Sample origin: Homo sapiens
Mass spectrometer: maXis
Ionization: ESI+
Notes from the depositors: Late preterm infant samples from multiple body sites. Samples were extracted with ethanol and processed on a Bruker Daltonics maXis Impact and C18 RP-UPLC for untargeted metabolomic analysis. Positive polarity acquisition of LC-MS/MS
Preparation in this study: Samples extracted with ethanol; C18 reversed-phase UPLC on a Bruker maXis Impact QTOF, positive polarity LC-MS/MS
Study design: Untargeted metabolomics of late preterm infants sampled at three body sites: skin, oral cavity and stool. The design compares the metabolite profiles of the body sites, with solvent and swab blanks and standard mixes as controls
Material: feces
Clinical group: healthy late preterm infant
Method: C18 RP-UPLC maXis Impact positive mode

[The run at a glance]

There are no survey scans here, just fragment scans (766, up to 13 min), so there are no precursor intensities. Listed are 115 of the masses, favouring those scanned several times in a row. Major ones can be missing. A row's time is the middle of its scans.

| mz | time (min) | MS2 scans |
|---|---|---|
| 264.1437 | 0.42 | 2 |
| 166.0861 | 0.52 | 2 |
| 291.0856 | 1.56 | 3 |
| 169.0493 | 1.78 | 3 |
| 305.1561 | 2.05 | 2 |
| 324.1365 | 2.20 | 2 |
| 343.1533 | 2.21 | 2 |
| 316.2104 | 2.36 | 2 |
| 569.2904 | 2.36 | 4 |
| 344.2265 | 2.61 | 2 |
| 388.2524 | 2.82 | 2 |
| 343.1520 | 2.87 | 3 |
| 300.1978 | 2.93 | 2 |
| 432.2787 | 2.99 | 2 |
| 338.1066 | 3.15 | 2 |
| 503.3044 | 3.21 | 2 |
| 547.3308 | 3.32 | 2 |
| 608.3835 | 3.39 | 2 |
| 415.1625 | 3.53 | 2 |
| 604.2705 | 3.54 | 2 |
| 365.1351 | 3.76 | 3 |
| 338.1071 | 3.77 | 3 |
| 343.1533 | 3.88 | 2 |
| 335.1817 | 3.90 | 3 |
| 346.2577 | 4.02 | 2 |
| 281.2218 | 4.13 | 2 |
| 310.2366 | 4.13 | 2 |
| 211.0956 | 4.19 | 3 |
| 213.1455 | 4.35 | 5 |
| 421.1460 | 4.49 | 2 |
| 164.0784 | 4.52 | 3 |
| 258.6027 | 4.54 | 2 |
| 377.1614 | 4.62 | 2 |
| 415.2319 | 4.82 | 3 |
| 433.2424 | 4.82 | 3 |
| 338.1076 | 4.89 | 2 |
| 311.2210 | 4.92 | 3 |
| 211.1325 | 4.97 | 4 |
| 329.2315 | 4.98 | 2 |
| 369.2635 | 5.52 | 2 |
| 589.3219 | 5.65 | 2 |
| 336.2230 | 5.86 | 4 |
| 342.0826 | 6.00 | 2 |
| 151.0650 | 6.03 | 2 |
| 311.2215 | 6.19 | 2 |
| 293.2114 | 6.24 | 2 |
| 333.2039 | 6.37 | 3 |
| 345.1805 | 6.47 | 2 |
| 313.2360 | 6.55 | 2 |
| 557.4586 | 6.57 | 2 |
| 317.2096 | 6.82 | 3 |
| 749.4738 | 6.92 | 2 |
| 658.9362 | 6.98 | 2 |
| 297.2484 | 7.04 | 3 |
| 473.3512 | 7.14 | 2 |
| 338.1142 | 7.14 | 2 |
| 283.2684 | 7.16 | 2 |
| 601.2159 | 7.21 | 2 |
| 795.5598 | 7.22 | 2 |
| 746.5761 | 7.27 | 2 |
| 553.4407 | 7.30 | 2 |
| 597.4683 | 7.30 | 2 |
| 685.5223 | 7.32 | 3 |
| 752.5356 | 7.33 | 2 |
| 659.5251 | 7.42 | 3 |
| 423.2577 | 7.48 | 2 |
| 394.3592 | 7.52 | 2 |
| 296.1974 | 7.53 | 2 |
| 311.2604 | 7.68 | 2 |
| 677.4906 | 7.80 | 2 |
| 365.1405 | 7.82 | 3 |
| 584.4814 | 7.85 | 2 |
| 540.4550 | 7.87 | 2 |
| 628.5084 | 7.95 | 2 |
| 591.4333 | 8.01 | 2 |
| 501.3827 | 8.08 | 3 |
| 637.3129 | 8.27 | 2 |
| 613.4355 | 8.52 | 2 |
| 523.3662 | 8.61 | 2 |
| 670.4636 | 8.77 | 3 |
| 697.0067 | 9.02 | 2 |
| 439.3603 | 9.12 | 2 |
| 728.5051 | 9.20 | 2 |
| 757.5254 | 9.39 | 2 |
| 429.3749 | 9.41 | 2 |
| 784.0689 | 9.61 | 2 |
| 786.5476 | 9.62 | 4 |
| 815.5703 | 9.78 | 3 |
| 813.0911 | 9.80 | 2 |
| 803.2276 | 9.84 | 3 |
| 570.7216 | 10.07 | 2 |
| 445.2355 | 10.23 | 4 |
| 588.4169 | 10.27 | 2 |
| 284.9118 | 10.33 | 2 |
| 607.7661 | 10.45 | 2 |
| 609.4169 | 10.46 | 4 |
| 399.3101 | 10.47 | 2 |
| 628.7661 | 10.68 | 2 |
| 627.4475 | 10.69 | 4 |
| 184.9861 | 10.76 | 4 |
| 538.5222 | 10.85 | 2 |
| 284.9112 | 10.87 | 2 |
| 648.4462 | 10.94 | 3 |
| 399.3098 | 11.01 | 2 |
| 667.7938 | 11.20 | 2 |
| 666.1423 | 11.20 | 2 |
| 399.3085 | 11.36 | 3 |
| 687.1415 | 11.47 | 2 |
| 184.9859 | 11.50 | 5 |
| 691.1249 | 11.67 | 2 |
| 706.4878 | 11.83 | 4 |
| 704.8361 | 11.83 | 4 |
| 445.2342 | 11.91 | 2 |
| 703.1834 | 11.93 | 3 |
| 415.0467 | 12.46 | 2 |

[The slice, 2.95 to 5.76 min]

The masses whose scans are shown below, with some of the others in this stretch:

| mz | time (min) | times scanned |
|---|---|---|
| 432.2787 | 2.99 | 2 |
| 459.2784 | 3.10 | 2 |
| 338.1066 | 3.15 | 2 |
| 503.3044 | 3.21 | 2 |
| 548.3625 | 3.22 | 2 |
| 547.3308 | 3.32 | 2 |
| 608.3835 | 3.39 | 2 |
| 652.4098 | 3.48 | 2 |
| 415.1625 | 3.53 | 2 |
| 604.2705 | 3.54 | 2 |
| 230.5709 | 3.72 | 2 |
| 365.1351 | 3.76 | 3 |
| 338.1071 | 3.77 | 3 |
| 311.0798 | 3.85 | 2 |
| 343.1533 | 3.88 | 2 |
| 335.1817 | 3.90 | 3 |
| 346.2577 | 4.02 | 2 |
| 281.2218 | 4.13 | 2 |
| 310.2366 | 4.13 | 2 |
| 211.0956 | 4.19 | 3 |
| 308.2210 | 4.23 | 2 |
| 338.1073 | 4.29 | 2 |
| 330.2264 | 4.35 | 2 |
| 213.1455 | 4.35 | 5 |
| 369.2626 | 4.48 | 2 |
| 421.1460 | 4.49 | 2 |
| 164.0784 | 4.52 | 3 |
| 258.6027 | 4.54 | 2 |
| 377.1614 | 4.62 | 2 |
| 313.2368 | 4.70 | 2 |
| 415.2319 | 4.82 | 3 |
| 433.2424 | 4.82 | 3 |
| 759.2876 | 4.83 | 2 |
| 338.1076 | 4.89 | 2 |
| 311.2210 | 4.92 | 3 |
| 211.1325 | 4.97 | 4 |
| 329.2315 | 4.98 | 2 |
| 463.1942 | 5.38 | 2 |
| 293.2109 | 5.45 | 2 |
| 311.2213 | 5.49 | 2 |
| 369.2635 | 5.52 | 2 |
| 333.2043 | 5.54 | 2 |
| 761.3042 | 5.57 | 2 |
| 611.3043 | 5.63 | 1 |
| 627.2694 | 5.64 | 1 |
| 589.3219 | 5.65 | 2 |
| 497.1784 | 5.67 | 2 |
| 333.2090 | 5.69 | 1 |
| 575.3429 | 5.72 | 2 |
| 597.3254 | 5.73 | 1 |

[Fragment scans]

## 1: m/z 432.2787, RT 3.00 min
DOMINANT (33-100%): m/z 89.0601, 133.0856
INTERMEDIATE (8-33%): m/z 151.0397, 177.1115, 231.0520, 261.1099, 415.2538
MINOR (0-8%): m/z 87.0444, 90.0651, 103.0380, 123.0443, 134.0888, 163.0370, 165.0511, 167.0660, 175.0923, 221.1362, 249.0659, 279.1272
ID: [M+NH4]+ of C18H38O10, probably Nonaethylene glycol, OCCOCCOCCOCCOCCOCCOCCOCCOCCO. Class: Organooxygen compounds.
Assigned peaks: 415.2538 = C18H39O10+ loss of NH3; 221.1362 = C10H21O5+ (piece *CCOCCOCCOCCOCCO); 177.1115 = C8H17O4+ (piece *CCOCCOCCOCCO); 151.0397 = C8H7O3+; 133.0856 = C6H13O3+ (piece *CCOCCOCCO); 123.0443 = C7H7O2+; 103.0380 = C4H7O3+; 89.0601 = C4H9O2+ (piece *CCOCCO); 87.0444 = C4H7O2+
Chance of each structure for C18H38O10 [M+NH4]+: Nonaethylene glycol, OCCOCCOCCOCCOCCOCCOCCOCCOCCO (0.84); not listed (0.16)

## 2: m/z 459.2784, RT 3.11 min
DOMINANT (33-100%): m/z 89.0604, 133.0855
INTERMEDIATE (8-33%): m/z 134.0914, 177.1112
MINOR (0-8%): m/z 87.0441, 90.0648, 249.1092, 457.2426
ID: [M+H]+ of C20H42O11, probably decaethylene glycol, OCCOCCOCCOCCOCCOCCOCCOCCOCCOCCO. Class: Organooxygen compounds.
Assigned peaks: 177.1112 = C8H17O4+ (piece *CCOCCOCCOCCO); 133.0855 = C6H13O3+ (piece *CCOCCOCCO); 89.0604 = C4H9O2+ (piece *CCOCCO); 87.0441 = C4H7O2+
Chance of each structure for C20H42O11 [M+H]+: decaethylene glycol, OCCOCCOCCOCCOCCOCCOCCOCCOCCOCCO (0.89); not listed (0.11)

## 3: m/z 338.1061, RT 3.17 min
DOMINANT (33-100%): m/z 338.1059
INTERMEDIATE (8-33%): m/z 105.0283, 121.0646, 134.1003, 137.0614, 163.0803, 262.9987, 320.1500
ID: Best ion formula, uncertain: C18H18NaO5+. The selected precursor is its M+1 isotope peak.

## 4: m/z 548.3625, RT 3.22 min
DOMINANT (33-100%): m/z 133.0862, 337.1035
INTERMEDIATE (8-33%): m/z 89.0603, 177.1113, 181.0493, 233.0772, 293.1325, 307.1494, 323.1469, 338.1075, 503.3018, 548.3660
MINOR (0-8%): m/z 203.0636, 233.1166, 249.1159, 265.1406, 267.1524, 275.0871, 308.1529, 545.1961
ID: Best ion formula, uncertain: C24H54NO12+. This scan alone may not settle the call. Much of the strong signal is not assigned to this ion.

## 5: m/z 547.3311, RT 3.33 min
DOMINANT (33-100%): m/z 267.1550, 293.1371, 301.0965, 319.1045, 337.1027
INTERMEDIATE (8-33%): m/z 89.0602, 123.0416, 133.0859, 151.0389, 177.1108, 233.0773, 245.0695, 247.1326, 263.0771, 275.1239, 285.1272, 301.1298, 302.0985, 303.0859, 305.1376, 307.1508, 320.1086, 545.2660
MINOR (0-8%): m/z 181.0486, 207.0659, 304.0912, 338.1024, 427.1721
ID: Ion formula C24H51O13+; adduct and structure open. This scan alone may not settle the call. Much of the strong signal is not assigned to this ion.

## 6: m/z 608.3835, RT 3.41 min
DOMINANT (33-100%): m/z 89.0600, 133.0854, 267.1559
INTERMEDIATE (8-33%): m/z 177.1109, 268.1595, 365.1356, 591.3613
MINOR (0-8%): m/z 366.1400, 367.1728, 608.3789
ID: Ion formula C26H58NO14+; adduct and structure open. Much of the strong signal is not assigned to this ion.

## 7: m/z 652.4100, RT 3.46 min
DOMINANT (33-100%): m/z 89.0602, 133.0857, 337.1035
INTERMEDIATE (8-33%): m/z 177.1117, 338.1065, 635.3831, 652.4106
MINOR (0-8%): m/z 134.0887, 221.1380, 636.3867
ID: Ion formula C28H62NO15+; adduct and structure open. Class: Organooxygen compounds.
Assigned peaks: 652.4106 = C28H62NO15+ precursor; 635.3831 = C28H59O15+ loss of NH3; 221.1380 = C10H21O5+; 177.1117 = C8H17O4+; 133.0857 = C6H13O3+; 89.0602 = C4H9O2+

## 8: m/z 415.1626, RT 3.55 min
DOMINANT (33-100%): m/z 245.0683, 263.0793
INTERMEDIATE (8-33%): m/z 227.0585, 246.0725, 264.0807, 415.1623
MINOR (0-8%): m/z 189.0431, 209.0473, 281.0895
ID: Best ion formula, uncertain: C19H27O10+. May be an in-source fragment. Much of the strong signal is not assigned to this ion.

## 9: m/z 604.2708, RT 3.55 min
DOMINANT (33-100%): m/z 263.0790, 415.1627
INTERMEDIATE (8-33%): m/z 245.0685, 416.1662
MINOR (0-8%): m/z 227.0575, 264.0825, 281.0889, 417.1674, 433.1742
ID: Best ion formula, uncertain: C30H39N5NaO7+. This ion alone may not settle the call.

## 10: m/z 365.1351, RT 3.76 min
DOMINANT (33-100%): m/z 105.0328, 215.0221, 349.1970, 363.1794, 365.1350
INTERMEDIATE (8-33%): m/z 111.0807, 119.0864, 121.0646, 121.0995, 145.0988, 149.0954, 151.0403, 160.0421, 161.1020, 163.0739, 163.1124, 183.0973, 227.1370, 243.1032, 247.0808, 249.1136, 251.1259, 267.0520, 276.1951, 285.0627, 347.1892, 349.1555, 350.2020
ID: Best ion formula, uncertain: C20H22NaO5+. This scan alone may not settle the call.

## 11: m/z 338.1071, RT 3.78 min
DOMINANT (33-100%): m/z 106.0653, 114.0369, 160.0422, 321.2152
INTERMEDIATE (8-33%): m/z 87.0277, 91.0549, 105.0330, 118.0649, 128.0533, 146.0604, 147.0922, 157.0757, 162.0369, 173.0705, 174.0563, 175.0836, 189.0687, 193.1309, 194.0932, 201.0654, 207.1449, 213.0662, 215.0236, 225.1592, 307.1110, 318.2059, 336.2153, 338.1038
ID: Best ion formula, uncertain: C18H18NaO5+. The selected precursor is its M+1 isotope peak.

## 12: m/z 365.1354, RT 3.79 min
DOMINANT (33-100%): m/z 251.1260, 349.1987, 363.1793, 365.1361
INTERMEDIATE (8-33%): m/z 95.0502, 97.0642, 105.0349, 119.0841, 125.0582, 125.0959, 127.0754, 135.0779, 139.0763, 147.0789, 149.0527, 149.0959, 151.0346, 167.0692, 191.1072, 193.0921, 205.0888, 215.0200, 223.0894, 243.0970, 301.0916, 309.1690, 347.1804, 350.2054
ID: Best ion formula, uncertain: C20H22NaO5+. This scan alone may not settle the call.

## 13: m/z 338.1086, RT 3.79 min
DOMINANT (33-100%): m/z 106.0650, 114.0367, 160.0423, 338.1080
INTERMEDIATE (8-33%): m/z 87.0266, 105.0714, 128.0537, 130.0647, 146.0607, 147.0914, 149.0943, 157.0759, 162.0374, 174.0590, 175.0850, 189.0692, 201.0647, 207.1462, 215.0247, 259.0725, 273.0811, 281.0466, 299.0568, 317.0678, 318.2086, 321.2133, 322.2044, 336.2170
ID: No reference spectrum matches. Formula: undetermined. By mass alone: 106.0650 C7H8N+.

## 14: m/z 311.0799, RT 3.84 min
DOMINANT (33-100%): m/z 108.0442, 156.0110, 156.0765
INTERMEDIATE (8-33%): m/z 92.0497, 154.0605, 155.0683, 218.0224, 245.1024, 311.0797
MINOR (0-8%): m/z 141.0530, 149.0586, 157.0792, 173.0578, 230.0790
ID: [M+H]+ of C12H14N4O4S, probably Sulfadimethoxine, COc1cc(NS(=O)(=O)c2ccc(N)cc2)nc(OC)n1. Class: Benzene and substituted derivatives.
Assigned peaks: 311.0797 = C12H15N4O4S+ precursor; 245.1024 = C12H13N4O2+ loss of H2O2S; 218.0224 = C6H8N3O4S+ (piece *S(=O)(=O)Nc1cc(OC)nc(OC)n1); 156.0765 = C6H10N3O2+ (piece *Nc1cc(OC)nc(OC)n1); 156.0110 = C6H6NO2S+ (piece *S(=O)(=O)c1ccc(N)cc1); 154.0605 = C6H8N3O2+ (piece *Nc1cc(OC)nc(OC)n1); 149.0586 = C9H9O2+ loss of C3H6N4O2S; 108.0442 = C6H6NO+; 92.0497 = C6H6N+ (piece *c1ccc(N)cc1)
Chance of each structure for C12H14N4O4S [M+H]+: Sulfadimethoxine, COc1cc(NS(=O)(=O)c2ccc(N)cc2)nc(OC)n1 (0.79); sulphamoprine, COc1cc(OC)nc(NS(=O)(=O)c2ccc(N)cc2)n1 (0.09); Sulfadoxine, COc1ncnc(NS(=O)(=O)c2ccc(N)cc2)c1OC (0.05); not listed (0.07)

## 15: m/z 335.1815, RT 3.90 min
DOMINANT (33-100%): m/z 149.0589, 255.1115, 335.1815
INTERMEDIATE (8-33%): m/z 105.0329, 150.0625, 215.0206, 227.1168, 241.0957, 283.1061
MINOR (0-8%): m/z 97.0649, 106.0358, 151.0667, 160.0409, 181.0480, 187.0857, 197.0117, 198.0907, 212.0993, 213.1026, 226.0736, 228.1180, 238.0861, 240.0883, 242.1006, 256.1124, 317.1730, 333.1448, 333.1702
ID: Probably not a sample metabolite as such: calcium adduct ion, CaC17H31N2S+.

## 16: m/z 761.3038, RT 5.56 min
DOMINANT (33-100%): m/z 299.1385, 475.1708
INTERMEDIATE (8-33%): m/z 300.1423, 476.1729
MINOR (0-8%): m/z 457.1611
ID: Best ion formula, uncertain: C39H45N4O12+.
Assigned peaks: 299.1385 = C17H19N2O3+

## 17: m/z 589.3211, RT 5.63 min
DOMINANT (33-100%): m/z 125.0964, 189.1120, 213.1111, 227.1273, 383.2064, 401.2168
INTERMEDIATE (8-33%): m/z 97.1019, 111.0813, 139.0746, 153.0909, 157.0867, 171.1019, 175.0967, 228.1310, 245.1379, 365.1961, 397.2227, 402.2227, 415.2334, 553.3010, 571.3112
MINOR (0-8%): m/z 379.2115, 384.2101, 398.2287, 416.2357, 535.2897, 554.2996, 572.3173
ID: Best ion formula, uncertain: C29H49O12+.
Assigned peaks: 571.3112 = C29H47O11+ loss of H2O; 553.3010 = C29H45O10+ loss of 2 H2O; 535.2897 = C29H43O9+ loss of 3 H2O; 415.2334 = C21H35O8+ loss of C8H14O4; 401.2168 = C20H33O8+ loss of C9H16O4; 397.2227 = C21H33O7+ loss of C8H16O5; 383.2064 = C20H31O7+; 379.2115 = C21H31O6+; 365.1961 = C20H29O6+; 245.1379 = C12H21O5+; 227.1273 = C12H19O4+; 213.1111 = C11H17O4+; 189.1120 = C9H17O4+; 175.0967 = C8H15O4+; 171.1019 = C9H15O3+; 157.0867 = C8H13O3+; 153.0909 = C9H13O2+; 139.0746 = C8H11O2+; 125.0964 = C8H13O+; 111.0813 = C7H11O+; 97.1019 = C7H13+

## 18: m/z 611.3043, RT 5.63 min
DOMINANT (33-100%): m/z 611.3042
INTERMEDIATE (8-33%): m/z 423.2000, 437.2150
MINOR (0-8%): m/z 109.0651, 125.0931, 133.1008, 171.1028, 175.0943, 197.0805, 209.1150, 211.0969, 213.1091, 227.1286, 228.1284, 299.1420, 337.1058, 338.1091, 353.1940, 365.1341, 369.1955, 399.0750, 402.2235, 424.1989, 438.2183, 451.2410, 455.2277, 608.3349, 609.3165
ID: Best ion formula, uncertain: C29H48NaO12+.
Assigned peaks: 611.3042 = C29H48NaO12+ precursor; 227.1286 = C12H19O4+; 213.1091 = C9H18NaO4+; 211.0969 = C11H15O4+; 197.0805 = C10H13O4+; 171.1028 = C9H15O3+; 133.1008 = C10H13+; 125.0931 = C6H14NaO+; 109.0651 = C7H9O+

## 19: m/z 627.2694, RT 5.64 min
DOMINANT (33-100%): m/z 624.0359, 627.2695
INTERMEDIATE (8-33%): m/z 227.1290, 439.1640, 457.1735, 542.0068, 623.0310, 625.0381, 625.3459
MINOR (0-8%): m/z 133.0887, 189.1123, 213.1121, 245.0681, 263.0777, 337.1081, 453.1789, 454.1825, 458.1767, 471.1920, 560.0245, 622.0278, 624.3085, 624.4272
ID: Best ion formula, uncertain: C36H39N2O8+. This ion alone may not settle the call. Much of the strong signal is not assigned to this ion.

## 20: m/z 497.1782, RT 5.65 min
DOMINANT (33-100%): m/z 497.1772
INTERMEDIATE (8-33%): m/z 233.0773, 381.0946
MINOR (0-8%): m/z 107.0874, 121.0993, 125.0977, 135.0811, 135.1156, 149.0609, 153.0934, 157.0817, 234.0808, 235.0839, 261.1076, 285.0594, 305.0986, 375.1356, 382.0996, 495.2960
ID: Ion C25H30NaO9+, likely [M+Na]+ of C25H30O9; structure open. Class: Benzene and substituted derivatives.
Assigned peaks: 497.1772 = C25H30NaO9+ precursor; 381.0946 = C19H18NaO7+ loss of C6H12O2; 261.1076 = C13H18NaO4+; 233.0773 = C11H14NaO4+; 149.0609 = C9H9O2+; 135.0811 = C9H11O+

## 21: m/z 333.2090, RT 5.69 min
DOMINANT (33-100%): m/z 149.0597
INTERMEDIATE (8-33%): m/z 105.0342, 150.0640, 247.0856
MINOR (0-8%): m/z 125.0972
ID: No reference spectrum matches. Formula candidates: C17H33O4S+ 0.23.

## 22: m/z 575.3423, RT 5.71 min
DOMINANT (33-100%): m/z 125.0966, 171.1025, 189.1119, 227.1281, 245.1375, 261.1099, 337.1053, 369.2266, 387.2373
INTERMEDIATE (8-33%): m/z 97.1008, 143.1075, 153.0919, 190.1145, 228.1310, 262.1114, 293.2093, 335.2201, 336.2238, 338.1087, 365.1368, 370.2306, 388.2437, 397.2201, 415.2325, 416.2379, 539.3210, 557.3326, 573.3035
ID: Best ion formula, uncertain: C29H51O11+.
Assigned peaks: 557.3326 = C29H49O10+ loss of H2O; 539.3210 = C29H47O9+ loss of 2 H2O; 415.2325 = C21H35O8+ loss of C8H16O3; 397.2201 = C21H33O7+ loss of C8H18O4; 387.2373 = C20H35O7+ loss of C9H16O4; 369.2266 = C20H33O6+; 335.2201 = C20H31O4+; 293.2093 = C18H29O3+; 261.1099 = C15H17O4+; 245.1375 = C12H21O5+; 227.1281 = C12H19O4+; 189.1119 = C9H17O4+; 171.1025 = C9H15O3+; 153.0919 = C9H13O2+; 143.1075 = C8H15O2+; 125.0966 = C8H13O+; 97.1008 = C7H13+

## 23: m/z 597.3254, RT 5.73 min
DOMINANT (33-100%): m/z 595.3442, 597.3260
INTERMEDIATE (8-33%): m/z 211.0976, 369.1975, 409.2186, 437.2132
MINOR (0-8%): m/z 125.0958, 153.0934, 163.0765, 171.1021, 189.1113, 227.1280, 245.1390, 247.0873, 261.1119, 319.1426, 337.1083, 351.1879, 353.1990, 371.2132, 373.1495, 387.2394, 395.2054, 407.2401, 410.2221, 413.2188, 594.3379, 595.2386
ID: Ion formula C29H50NaO11+; adduct and structure open.

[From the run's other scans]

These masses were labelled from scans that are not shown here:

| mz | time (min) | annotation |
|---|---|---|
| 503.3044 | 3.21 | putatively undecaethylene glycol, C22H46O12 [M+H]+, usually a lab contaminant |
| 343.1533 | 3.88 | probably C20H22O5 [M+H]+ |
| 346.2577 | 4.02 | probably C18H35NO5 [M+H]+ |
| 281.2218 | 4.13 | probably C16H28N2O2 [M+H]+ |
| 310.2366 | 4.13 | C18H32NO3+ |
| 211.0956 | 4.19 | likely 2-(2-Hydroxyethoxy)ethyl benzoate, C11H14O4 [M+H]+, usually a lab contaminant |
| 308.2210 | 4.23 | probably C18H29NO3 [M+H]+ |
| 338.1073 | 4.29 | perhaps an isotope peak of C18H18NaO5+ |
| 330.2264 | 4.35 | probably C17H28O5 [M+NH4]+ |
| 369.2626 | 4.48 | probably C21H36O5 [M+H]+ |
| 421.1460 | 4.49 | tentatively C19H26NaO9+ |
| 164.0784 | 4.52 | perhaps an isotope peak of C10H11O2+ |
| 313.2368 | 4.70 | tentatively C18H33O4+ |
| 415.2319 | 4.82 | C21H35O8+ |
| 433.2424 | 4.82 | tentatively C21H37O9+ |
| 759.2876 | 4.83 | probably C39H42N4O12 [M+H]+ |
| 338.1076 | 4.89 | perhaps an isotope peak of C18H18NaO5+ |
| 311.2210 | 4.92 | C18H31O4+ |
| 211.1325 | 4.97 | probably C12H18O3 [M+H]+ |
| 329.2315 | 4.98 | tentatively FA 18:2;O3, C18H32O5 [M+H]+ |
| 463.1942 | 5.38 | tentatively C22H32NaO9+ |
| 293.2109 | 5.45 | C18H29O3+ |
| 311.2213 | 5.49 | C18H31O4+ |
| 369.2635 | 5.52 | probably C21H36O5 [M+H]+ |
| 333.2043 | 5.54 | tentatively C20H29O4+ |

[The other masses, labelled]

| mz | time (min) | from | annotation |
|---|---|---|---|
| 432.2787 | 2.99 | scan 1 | likely Nonaethylene glycol, C18H38O10 [M+NH4]+, usually a lab contaminant |
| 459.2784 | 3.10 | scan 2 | likely decaethylene glycol, C20H42O11 [M+H]+, usually a lab contaminant |
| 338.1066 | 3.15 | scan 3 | perhaps an isotope peak of C18H18NaO5+ |
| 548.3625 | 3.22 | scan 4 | tentatively C24H54NO12+ (the spectrum may be mixed) |
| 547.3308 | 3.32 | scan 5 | probably C24H51O13+ (the spectrum may be mixed), in a PEG-type series, so probably a contaminant |
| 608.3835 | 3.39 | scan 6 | probably C26H58NO14+ (the spectrum may be mixed) |
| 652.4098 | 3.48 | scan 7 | C28H62NO15+ |
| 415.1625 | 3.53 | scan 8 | tentatively C19H27O10+ (the spectrum may be mixed) |
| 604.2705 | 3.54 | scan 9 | tentatively C30H39N5NaO7+ |
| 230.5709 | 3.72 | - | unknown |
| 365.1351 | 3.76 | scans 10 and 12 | tentatively C20H22NaO5+ |
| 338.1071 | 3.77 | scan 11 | perhaps an isotope peak of C18H18NaO5+ |
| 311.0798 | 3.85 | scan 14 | likely Sulfadimethoxine, C12H14N4O4S [M+H]+, often an added standard |
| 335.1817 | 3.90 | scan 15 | probably a calcium adduct ion |
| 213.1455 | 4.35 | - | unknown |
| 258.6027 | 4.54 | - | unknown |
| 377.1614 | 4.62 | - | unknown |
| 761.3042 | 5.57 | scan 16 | tentatively C39H45N4O12+ |
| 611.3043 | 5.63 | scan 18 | tentatively C29H48NaO12+ |
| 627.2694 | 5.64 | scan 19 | tentatively C36H39N2O8+ (the spectrum may be mixed) |
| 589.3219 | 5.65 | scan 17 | tentatively C29H49O12+ |
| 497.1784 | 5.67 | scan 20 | probably C25H30O9 [M+Na]+ |
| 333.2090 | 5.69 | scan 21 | unknown |
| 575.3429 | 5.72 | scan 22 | tentatively C29H51O11+ |
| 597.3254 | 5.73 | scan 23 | probably C29H50NaO11+ |